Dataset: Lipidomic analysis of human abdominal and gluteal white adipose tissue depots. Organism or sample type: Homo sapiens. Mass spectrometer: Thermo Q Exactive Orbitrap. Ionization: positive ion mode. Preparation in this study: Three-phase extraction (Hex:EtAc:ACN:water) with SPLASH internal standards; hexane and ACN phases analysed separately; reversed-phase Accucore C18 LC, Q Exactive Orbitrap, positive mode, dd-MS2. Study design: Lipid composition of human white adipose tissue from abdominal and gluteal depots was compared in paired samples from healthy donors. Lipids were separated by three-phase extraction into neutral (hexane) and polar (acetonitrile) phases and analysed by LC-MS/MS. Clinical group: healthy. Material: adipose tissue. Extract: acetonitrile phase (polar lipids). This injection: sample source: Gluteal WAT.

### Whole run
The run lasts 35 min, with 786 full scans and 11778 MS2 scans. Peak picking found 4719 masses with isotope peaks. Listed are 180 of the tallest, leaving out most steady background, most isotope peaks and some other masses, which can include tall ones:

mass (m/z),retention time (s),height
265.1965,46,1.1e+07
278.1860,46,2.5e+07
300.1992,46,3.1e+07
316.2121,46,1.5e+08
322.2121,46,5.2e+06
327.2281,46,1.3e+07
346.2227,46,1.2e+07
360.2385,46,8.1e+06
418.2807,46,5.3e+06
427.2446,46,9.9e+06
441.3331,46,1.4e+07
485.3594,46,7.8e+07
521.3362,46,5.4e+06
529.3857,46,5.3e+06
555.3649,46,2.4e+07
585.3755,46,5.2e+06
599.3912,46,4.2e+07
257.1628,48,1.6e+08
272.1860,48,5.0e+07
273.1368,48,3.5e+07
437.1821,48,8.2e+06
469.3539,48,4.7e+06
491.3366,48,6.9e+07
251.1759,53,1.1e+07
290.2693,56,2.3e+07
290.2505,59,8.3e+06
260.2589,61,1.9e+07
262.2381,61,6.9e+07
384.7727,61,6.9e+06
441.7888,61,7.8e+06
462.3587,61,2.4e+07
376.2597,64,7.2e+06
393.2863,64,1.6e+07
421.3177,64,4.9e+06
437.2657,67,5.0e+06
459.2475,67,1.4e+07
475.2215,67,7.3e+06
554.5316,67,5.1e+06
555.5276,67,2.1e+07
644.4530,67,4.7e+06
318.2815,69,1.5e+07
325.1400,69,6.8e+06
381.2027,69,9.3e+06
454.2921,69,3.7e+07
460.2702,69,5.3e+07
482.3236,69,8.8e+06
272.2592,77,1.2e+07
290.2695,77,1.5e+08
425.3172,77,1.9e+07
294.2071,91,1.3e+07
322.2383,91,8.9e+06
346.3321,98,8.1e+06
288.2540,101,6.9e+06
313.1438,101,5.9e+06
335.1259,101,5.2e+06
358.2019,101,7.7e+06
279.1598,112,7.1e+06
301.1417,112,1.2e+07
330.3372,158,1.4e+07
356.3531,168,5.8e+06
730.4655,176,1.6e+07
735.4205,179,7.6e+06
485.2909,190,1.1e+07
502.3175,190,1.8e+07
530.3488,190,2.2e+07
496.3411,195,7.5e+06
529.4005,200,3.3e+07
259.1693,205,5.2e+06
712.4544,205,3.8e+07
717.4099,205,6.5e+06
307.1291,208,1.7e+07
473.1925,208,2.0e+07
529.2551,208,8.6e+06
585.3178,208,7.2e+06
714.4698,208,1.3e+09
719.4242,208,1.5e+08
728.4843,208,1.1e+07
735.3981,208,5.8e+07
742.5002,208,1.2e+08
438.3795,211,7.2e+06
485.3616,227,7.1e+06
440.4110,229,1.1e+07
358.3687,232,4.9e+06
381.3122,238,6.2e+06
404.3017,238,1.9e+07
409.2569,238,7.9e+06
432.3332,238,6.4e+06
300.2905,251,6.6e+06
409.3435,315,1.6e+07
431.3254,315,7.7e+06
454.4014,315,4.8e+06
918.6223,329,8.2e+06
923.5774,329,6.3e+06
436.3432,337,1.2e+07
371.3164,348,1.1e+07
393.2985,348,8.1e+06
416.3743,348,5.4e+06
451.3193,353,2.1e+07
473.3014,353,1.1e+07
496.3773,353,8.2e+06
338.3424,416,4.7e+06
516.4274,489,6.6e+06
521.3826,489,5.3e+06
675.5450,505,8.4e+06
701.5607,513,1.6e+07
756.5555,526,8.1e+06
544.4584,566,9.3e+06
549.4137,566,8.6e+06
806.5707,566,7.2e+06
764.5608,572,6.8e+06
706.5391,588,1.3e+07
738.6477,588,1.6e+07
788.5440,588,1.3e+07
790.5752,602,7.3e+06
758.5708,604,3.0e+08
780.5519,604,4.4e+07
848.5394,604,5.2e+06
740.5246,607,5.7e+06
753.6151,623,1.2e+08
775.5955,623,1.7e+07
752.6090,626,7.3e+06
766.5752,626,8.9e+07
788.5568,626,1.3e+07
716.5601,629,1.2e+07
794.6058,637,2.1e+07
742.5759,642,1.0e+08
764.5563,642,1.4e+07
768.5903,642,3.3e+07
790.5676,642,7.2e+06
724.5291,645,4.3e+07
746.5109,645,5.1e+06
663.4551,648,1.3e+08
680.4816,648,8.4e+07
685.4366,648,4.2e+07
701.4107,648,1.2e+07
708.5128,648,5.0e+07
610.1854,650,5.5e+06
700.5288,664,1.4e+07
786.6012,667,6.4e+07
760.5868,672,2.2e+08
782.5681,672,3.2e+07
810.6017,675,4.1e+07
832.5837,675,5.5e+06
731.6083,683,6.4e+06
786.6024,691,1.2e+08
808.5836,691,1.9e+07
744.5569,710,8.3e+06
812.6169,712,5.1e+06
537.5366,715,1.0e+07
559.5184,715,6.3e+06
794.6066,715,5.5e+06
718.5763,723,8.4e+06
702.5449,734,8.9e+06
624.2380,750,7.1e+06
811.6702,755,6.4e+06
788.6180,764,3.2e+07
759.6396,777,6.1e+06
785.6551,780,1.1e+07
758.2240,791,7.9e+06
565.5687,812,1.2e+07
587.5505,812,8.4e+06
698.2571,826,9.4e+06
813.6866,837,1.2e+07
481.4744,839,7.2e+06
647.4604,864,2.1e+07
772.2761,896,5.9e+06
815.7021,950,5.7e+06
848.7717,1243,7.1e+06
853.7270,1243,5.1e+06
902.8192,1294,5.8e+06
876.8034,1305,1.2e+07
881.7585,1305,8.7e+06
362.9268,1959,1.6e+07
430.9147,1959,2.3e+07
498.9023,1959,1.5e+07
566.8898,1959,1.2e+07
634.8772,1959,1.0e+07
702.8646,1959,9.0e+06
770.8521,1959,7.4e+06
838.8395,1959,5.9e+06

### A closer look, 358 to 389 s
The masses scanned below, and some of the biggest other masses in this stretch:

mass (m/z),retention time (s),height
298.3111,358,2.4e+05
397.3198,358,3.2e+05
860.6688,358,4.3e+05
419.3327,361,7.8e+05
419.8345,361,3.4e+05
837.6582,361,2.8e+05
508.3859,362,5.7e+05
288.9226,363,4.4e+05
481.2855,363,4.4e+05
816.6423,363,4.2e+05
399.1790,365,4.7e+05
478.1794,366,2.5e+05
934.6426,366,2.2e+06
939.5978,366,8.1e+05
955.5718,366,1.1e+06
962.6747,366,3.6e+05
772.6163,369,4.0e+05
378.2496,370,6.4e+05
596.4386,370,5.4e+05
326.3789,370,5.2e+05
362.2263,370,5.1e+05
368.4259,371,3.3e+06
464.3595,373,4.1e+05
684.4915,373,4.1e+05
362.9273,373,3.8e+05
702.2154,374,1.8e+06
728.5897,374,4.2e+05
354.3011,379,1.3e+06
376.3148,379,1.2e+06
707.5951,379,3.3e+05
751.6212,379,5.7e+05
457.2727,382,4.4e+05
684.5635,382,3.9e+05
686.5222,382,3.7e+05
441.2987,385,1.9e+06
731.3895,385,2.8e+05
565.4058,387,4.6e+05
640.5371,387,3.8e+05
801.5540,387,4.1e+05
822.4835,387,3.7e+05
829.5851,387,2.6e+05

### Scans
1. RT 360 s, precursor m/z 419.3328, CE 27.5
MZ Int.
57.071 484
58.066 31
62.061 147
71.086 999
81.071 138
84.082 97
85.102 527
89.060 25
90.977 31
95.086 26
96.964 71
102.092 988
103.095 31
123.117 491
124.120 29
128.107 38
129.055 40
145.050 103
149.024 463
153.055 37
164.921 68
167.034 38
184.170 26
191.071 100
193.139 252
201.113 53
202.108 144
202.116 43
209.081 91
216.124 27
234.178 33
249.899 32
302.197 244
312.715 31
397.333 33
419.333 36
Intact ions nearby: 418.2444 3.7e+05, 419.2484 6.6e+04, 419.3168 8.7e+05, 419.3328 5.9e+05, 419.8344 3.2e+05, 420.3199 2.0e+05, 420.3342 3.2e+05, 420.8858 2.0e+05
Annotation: Likely multiply charged ion. This ion alone may not settle the call. Confidence 0.90. The spectrum may be mixed.

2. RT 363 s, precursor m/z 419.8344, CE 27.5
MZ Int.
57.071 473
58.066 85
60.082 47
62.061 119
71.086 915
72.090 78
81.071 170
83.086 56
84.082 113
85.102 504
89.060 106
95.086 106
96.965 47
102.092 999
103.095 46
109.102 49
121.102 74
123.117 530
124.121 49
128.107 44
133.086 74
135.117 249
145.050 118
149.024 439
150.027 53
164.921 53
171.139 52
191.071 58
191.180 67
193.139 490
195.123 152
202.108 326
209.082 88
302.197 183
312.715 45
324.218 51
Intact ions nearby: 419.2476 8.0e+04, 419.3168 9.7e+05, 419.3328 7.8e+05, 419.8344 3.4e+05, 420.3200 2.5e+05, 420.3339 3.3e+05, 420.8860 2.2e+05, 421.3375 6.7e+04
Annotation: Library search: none. No confident formula. Low-mass fragments fit 171.139 C10H19O2+, 145.050 C6H9O4+, 135.117 C10H15+, 133.086 C6H13O3+, 123.117 C9H15+, 121.102 C9H13+, 102.092 C5H12NO+, 95.086 C7H11+, 89.060 C4H9O2+, 85.102 C6H13+, 84.082 C5H10N+, 83.086 C6H11+, 81.071 C6H9+. The spectrum may be mixed.

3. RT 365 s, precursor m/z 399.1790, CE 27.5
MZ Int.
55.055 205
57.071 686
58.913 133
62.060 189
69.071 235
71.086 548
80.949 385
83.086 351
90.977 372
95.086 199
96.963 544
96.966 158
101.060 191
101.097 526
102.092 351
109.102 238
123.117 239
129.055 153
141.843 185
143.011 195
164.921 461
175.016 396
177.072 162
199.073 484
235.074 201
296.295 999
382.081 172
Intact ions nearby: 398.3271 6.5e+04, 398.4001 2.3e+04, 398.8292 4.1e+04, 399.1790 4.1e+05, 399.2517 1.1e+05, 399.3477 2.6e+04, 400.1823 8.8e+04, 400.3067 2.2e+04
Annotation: Composition C18H32KO7+; not identified further. This ion alone may not settle the call. Confidence 0.97.
Fragment ions: 55.055 = C4H7+; 57.071 = C4H9+; 69.071 = C5H9+; 71.086 = C5H11+; 83.086 = C6H11+; 95.086 = C7H11+; 101.060 = C5H9O2+; 101.097 = C6H13O+; 109.102 = C8H13+; 123.117 = C9H15+; 129.055 = C6H9O3+; 143.011 = C4H8KO3+; 175.016 = C8H8KO2+; 199.073 = C8H16KO3+; 235.074 = C11H16KO3+

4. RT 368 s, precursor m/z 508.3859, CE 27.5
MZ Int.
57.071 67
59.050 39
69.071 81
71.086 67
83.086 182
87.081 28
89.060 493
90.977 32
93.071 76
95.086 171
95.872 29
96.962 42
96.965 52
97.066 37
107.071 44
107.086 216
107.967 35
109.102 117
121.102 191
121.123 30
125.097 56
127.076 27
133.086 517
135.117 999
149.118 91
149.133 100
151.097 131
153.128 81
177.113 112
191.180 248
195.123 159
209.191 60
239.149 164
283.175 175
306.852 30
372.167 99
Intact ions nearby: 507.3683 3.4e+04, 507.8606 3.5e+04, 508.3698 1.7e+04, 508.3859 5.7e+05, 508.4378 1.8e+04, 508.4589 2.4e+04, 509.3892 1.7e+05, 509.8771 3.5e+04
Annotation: Likely formula C26H50O8 ([M+NH4]+, ion C26H54NO8+). Confidence 0.77.
Fragment ions: 57.071 = C4H9+; 69.071 = C5H9+; 71.086 = C5H11+; 83.086 = C6H11+; 89.060 = C4H9O2+; 93.071 = C7H9+; 95.086 = C7H11+; 107.071 = C4H11O3+; 107.086 = C8H11+; 109.102 = C8H13+; 121.102 = C9H13+; 125.097 = C8H13O+; 133.086 = C6H13O3+; 135.117 = C10H15+; 149.118 = C7H17O3+; 149.133 = C11H17+; 151.097 = C6H15O4+; 153.128 = C10H17O+; 177.113 = C8H17O4+; 191.180 = C14H23+; 195.123 = C8H19O5+; 209.191 = C14H25O+; 239.149 = C10H23O6+; 283.175 = C12H27O7+

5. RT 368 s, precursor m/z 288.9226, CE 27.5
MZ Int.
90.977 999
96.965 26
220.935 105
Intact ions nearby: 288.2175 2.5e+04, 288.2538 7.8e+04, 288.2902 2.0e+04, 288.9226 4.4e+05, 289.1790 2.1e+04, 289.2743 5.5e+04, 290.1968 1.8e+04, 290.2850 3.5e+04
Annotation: Likely inorganic or metal-containing ion. A better scan would help confirm this. Confidence 0.78.

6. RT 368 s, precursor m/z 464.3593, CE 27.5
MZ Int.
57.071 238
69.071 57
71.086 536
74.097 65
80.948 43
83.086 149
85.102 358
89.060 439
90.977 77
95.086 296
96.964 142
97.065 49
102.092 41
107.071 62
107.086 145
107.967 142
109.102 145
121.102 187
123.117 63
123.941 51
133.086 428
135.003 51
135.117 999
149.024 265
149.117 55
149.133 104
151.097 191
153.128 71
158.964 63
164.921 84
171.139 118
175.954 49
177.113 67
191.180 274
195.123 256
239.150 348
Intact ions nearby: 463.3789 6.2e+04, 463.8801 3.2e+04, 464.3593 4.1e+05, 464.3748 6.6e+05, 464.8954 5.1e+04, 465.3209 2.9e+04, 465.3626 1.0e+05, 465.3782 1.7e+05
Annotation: Tentative composition C24H50NO7+. This spectrum alone may not be enough to confirm it. Confidence 0.81. The spectrum may be mixed.
Possible structures for C24H46O7 [M+NH4]+ (probability): Tetraethylene glycol di(2-ethylhexanoate), CCCCC(CC)C(=O)OCCOCCOCCOCCOC(=O)C(CC)CCCC 48%; 2-[2-[2-(2-octanoyloxyethoxy)ethoxy]ethoxy]ethyl octanoate, CCCCCCCC(=O)OCCOCCOCCOCCOC(=O)CCCCCCC 3%; other 49%
Fragment ions: 57.071 = C4H9+; 69.071 = C5H9+; 71.086 = C5H11+; 83.086 = C6H11+; 85.102 = C6H13+; 95.086 = C7H11+; 97.065 = C6H9O+; 107.071 = C4H11O3+; 107.086 = C8H11+; 109.102 = C8H13+; 121.102 = C9H13+; 123.117 = C9H15+; 135.117 = C10H15+; 149.024 = C8H5O3+; 149.117 = C7H17O3+; 149.133 = C11H17+; 151.097 = C6H15O4+; 153.128 = C10H17O+; 171.139 = C10H19O2+; 191.180 = C14H23+; 195.123 = C8H19O5+; 239.150 = C10H23O6+

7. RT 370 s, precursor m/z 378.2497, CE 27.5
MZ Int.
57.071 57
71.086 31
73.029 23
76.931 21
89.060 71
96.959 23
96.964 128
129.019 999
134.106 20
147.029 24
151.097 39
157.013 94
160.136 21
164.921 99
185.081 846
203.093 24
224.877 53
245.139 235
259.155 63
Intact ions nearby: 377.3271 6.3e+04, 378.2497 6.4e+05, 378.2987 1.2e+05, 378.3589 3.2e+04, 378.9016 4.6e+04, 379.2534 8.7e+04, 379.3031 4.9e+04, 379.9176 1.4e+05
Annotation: [M+NH4]+ of C18H32O7, probably Tributyl citrate, CCCCOC(=O)CC(O)(CC(=O)OCCCC)C(=O)OCCCC. Confidence 0.72.
Possible structures for C18H32O7 [M+NH4]+ (probability): Tributyl citrate, CCCCOC(=O)CC(O)(CC(=O)OCCCC)C(=O)OCCCC 72%; tris(2-methylpropyl) 2-hydroxypropane-1,2,3-tricarboxylate, CC(C)COC(=O)CC(O)(CC(=O)OCC(C)C)C(=O)OCC(C)C 5%; dibutyl 2-(1-butylperoxyethenyl)-2-hydroxybutanedioate, C=C(OOCCCC)C(O)(CC(=O)OCCCC)C(=O)OCCCC 3%; other 20%
Fragment ions: 57.071 = C4H9+; 89.060 = C4H9O2+; 129.019 = C5H5O4+; 157.013 = C6H5O5+; 185.081 = C9H13O4+; 245.139 = C12H21O5+; 259.155 = C13H23O5+

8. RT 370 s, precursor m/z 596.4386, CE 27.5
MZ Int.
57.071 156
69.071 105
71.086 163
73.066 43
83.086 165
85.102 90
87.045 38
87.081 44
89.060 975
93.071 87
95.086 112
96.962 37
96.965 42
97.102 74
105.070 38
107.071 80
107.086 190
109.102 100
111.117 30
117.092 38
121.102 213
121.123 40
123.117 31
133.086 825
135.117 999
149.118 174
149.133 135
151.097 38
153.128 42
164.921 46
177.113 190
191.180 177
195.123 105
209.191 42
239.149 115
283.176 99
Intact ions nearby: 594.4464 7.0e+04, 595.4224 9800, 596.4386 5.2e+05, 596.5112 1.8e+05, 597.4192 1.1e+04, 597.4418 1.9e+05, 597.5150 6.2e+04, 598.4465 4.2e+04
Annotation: Tentative composition C30H62NO10+. Confidence 0.52.
Fragment ions: 57.071 = C4H9+; 69.071 = C5H9+; 71.086 = C5H11+; 73.066 = C4H9O+; 83.086 = C6H11+; 85.102 = C6H13+; 87.081 = C5H11O+; 89.060 = C4H9O2+; 93.071 = C7H9+; 95.086 = C7H11+; 97.102 = C7H13+; 107.071 = C4H11O3+; 107.086 = C8H11+; 109.102 = C8H13+; 121.102 = C9H13+; 133.086 = C6H13O3+; 135.117 = C10H15+; 149.118 = C7H17O3+; 149.133 = C11H17+; 153.128 = C10H17O+; 177.113 = C8H17O4+; 191.180 = C14H23+; 195.123 = C8H19O5+; 209.191 = C14H25O+; 239.149 = C10H23O6+; 283.176 = C12H27O7+

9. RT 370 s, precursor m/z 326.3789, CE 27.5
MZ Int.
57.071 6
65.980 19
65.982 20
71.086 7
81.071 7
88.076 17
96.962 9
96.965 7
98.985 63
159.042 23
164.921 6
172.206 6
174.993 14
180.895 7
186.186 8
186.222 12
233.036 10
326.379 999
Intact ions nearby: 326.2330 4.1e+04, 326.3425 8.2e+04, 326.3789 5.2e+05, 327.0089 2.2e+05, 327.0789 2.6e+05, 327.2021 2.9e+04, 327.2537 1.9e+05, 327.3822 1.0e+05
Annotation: Tentative composition C22H48N+.

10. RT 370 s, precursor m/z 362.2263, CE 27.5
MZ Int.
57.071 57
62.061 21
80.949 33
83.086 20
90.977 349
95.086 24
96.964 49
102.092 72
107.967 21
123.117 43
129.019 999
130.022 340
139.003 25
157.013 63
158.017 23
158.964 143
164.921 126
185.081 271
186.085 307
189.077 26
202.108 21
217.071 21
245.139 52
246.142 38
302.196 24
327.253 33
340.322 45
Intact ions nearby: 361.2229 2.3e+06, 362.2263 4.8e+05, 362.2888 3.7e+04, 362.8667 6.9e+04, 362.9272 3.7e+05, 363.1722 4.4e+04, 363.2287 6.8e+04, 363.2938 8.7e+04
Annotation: [M+H]+ of C18H32O7, probably Tributyl citrate, CCCCOC(=O)CC(O)(CC(=O)OCCCC)C(=O)OCCCC. Confidence 0.77. Likely class: Carboxylic acids and derivatives. The selected precursor is its M+1 isotope peak.

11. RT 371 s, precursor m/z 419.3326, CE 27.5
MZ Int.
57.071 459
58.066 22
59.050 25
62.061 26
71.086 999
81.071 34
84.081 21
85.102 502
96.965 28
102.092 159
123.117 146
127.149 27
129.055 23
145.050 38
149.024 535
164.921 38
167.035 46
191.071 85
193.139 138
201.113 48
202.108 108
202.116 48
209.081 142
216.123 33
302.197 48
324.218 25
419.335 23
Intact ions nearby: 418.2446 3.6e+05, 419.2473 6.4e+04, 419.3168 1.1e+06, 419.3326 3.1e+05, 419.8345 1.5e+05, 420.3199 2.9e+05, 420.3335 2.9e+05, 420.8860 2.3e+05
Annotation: Likely multiply charged ion. This ion alone may not settle the call. Confidence 0.90. The spectrum may be mixed.

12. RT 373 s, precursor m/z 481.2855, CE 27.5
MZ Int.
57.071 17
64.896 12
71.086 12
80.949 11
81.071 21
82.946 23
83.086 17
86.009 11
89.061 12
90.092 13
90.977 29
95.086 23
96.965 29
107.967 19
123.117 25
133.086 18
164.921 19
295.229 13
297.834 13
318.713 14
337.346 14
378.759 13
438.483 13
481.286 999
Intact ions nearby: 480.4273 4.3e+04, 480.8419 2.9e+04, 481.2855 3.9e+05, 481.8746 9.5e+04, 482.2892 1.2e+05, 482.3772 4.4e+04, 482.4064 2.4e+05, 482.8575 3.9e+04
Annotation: Tentative composition C28H43NaO3P+. This ion alone may not settle the call.

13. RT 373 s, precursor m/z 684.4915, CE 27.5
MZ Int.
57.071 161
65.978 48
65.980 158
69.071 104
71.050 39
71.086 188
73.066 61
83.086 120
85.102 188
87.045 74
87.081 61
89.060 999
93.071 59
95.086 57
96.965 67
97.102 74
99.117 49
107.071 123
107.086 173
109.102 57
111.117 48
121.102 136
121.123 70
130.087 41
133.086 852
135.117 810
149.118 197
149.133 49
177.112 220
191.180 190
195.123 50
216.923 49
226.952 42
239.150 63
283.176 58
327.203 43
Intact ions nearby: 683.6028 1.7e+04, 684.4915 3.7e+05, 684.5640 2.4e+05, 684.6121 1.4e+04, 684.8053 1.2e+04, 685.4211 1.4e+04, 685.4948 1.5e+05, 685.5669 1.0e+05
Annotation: Tentative composition C34H70NO12+. Confidence 0.70.
Possible structures for C34H66O12 [M+NH4]+ (probability): CC(C)CC(C)(C#CC(C)(CC(C)C)OCCOCCOCCOCCOCCO)OCCOCCOCCOCCOCCO 35%; other 65%
Fragment ions: 57.071 = C4H9+; 69.071 = C5H9+; 71.086 = C5H11+; 73.066 = C4H9O+; 83.086 = C6H11+; 85.102 = C6H13+; 87.045 = C4H7O2+; 87.081 = C5H11O+; 89.060 = C4H9O2+; 93.071 = C7H9+; 95.086 = C7H11+; 97.102 = C7H13+; 99.117 = C7H15+; 107.071 = C4H11O3+; 107.086 = C8H11+; 109.102 = C8H13+; 111.117 = C8H15+; 121.102 = C9H13+; 133.086 = C6H13O3+; 135.117 = C10H15+; 149.118 = C7H17O3+; 149.133 = C11H17+; 177.112 = C8H17O4+; 191.180 = C14H23+; 195.123 = C8H19O5+; 239.150 = C10H23O6+; 283.176 = C12H27O7+; 327.203 = C14H31O8+

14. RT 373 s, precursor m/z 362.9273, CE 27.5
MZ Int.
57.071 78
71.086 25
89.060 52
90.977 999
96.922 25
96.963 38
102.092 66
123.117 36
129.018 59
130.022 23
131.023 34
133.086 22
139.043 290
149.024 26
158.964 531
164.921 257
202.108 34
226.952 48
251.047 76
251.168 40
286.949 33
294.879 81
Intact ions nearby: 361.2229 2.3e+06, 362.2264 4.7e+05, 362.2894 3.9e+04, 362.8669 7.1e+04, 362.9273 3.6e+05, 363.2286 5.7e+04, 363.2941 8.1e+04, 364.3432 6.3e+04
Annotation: Likely salt cluster ion. Confidence 0.94.

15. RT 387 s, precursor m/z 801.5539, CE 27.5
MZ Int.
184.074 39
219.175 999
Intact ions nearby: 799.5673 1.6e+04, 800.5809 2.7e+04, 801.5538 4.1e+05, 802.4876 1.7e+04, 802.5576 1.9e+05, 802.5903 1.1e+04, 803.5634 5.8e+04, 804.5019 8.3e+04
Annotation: [M+NH4]+ of C48H69N3O6, probably Irganox 3114, CC(C)(C)c1cc(Cn2c(=O)n(Cc3cc(C(C)(C)C)c(O)c(C(C)(C)C)c3)c(=O)n(Cc3cc(C(C)(C)C)c(O)c(C(C)(C)C)c3)c2=O)cc(C(C)(C)C)c1O. A better scan would help confirm this. Confidence 0.72.
Possible structures for C48H69N3O6 [M+NH4]+ (probability): Irganox 3114, CC(C)(C)c1cc(Cn2c(=O)n(Cc3cc(C(C)(C)C)c(O)c(C(C)(C)C)c3)c(=O)n(Cc3cc(C(C)(C)C)c(O)c(C(C)(C)C)c3)c2=O)cc(C(C)(C)C)c1O 72%; other 28%
Fragment ions: 219.175 = C15H23O+

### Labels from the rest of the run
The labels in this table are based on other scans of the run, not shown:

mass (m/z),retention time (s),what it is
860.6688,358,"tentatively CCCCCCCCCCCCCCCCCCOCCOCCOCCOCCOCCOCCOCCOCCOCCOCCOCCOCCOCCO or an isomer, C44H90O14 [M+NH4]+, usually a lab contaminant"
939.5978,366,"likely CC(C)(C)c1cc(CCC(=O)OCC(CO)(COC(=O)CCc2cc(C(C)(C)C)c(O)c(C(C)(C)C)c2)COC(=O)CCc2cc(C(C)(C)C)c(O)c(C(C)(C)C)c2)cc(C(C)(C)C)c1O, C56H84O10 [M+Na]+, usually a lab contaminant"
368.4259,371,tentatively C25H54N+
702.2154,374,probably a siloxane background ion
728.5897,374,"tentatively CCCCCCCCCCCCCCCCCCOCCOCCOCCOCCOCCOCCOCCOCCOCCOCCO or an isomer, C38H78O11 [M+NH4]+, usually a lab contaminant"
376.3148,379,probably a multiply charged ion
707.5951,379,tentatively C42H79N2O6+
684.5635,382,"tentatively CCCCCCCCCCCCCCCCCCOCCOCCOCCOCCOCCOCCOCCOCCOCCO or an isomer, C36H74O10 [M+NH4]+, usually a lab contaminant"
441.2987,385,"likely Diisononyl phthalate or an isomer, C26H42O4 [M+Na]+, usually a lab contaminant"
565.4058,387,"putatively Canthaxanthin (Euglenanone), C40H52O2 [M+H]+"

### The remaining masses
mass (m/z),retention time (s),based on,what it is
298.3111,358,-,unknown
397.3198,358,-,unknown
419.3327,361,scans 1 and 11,probably a multiply charged ion
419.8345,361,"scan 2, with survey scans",probably an isotope peak of 419.3327
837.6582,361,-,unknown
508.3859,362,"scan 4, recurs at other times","probably C26H50O8 [M+NH4]+ (perhaps background, or a peak's tail)"
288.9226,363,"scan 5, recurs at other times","probably an inorganic or metal-containing ion (perhaps background, or a peak's tail)"
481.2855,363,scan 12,tentatively C28H43NaO3P+
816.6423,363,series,"likely a PEG-type polymer or detergent, one of a series with steps of C2H4O"
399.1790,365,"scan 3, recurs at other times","probably C18H32KO7+ (perhaps background, or a peak's tail)"
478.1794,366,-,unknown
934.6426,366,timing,"probably [M+NH4]+ of the molecule that gives 939.5978 (C56H84O10), usually a lab contaminant"
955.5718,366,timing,"probably [M+K]+ of the molecule that gives 939.5978 (C56H84O10), usually a lab contaminant"
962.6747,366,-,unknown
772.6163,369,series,"likely a PEG-type polymer or detergent, one of a series with steps of C2H4O"
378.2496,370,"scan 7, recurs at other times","likely Tributyl citrate, C18H32O7 [M+NH4]+, usually a lab contaminant (perhaps background, or a peak's tail)"
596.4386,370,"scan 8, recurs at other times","tentatively C30H62NO10+ (perhaps background, or a peak's tail)"
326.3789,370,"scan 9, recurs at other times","tentatively C22H48N+ (perhaps background, or a peak's tail)"
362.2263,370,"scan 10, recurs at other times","perhaps an isotope peak of C18H33O7+ (perhaps background, or a peak's tail)"
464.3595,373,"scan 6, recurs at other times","tentatively C24H50NO7+ (the spectrum may be mixed) (perhaps background, or a peak's tail)"
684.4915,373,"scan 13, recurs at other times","tentatively C34H70NO12+ (perhaps background, or a peak's tail)"
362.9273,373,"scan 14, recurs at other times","probably a salt cluster ion (perhaps background, or a peak's tail)"
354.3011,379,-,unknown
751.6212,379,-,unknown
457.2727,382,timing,"probably [M+K]+ of the molecule that gives 441.2987 (likely Diisononyl phthalate or an isomer), usually a lab contaminant"
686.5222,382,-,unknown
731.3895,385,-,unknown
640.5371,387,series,"likely a PEG-type polymer or detergent, one of a series with steps of C2H4O"
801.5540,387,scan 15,"likely Irganox 3114, C48H69N3O6 [M+NH4]+, usually a lab contaminant"
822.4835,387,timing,"probably [M+K]+ of the molecule that gives 801.5540 (likely Irganox 3114), usually a lab contaminant"
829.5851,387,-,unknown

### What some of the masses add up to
- At 366 s, 3 masses probably come from one molecule, likely CC(C)(C)c1cc(CCC(=O)OCC(CO)(COC(=O)CCc2cc(C(C)(C)C)c(O)c(C(C)(C)C)c2)COC(=O)CCc2cc(C(C)(C)C)c(O)c(C(C)(C)C)c2)cc(C(C)(C)C)c1O (C56H84O10), usually a lab contaminant: 939.5978 [M+Na]+, 934.6426 [M+NH4]+ and 955.5718 [M+K]+.
- At 385 s, 2 masses probably come from one molecule, likely Diisononyl phthalate or an isomer (C26H42O4), usually a lab contaminant: 441.2987 [M+Na]+ and 457.2727 [M+K]+.
- At 387 s, 2 masses probably come from one molecule, likely Irganox 3114 (C48H69N3O6), usually a lab contaminant: 801.5540 [M+NH4]+ and 822.4835 [M+K]+.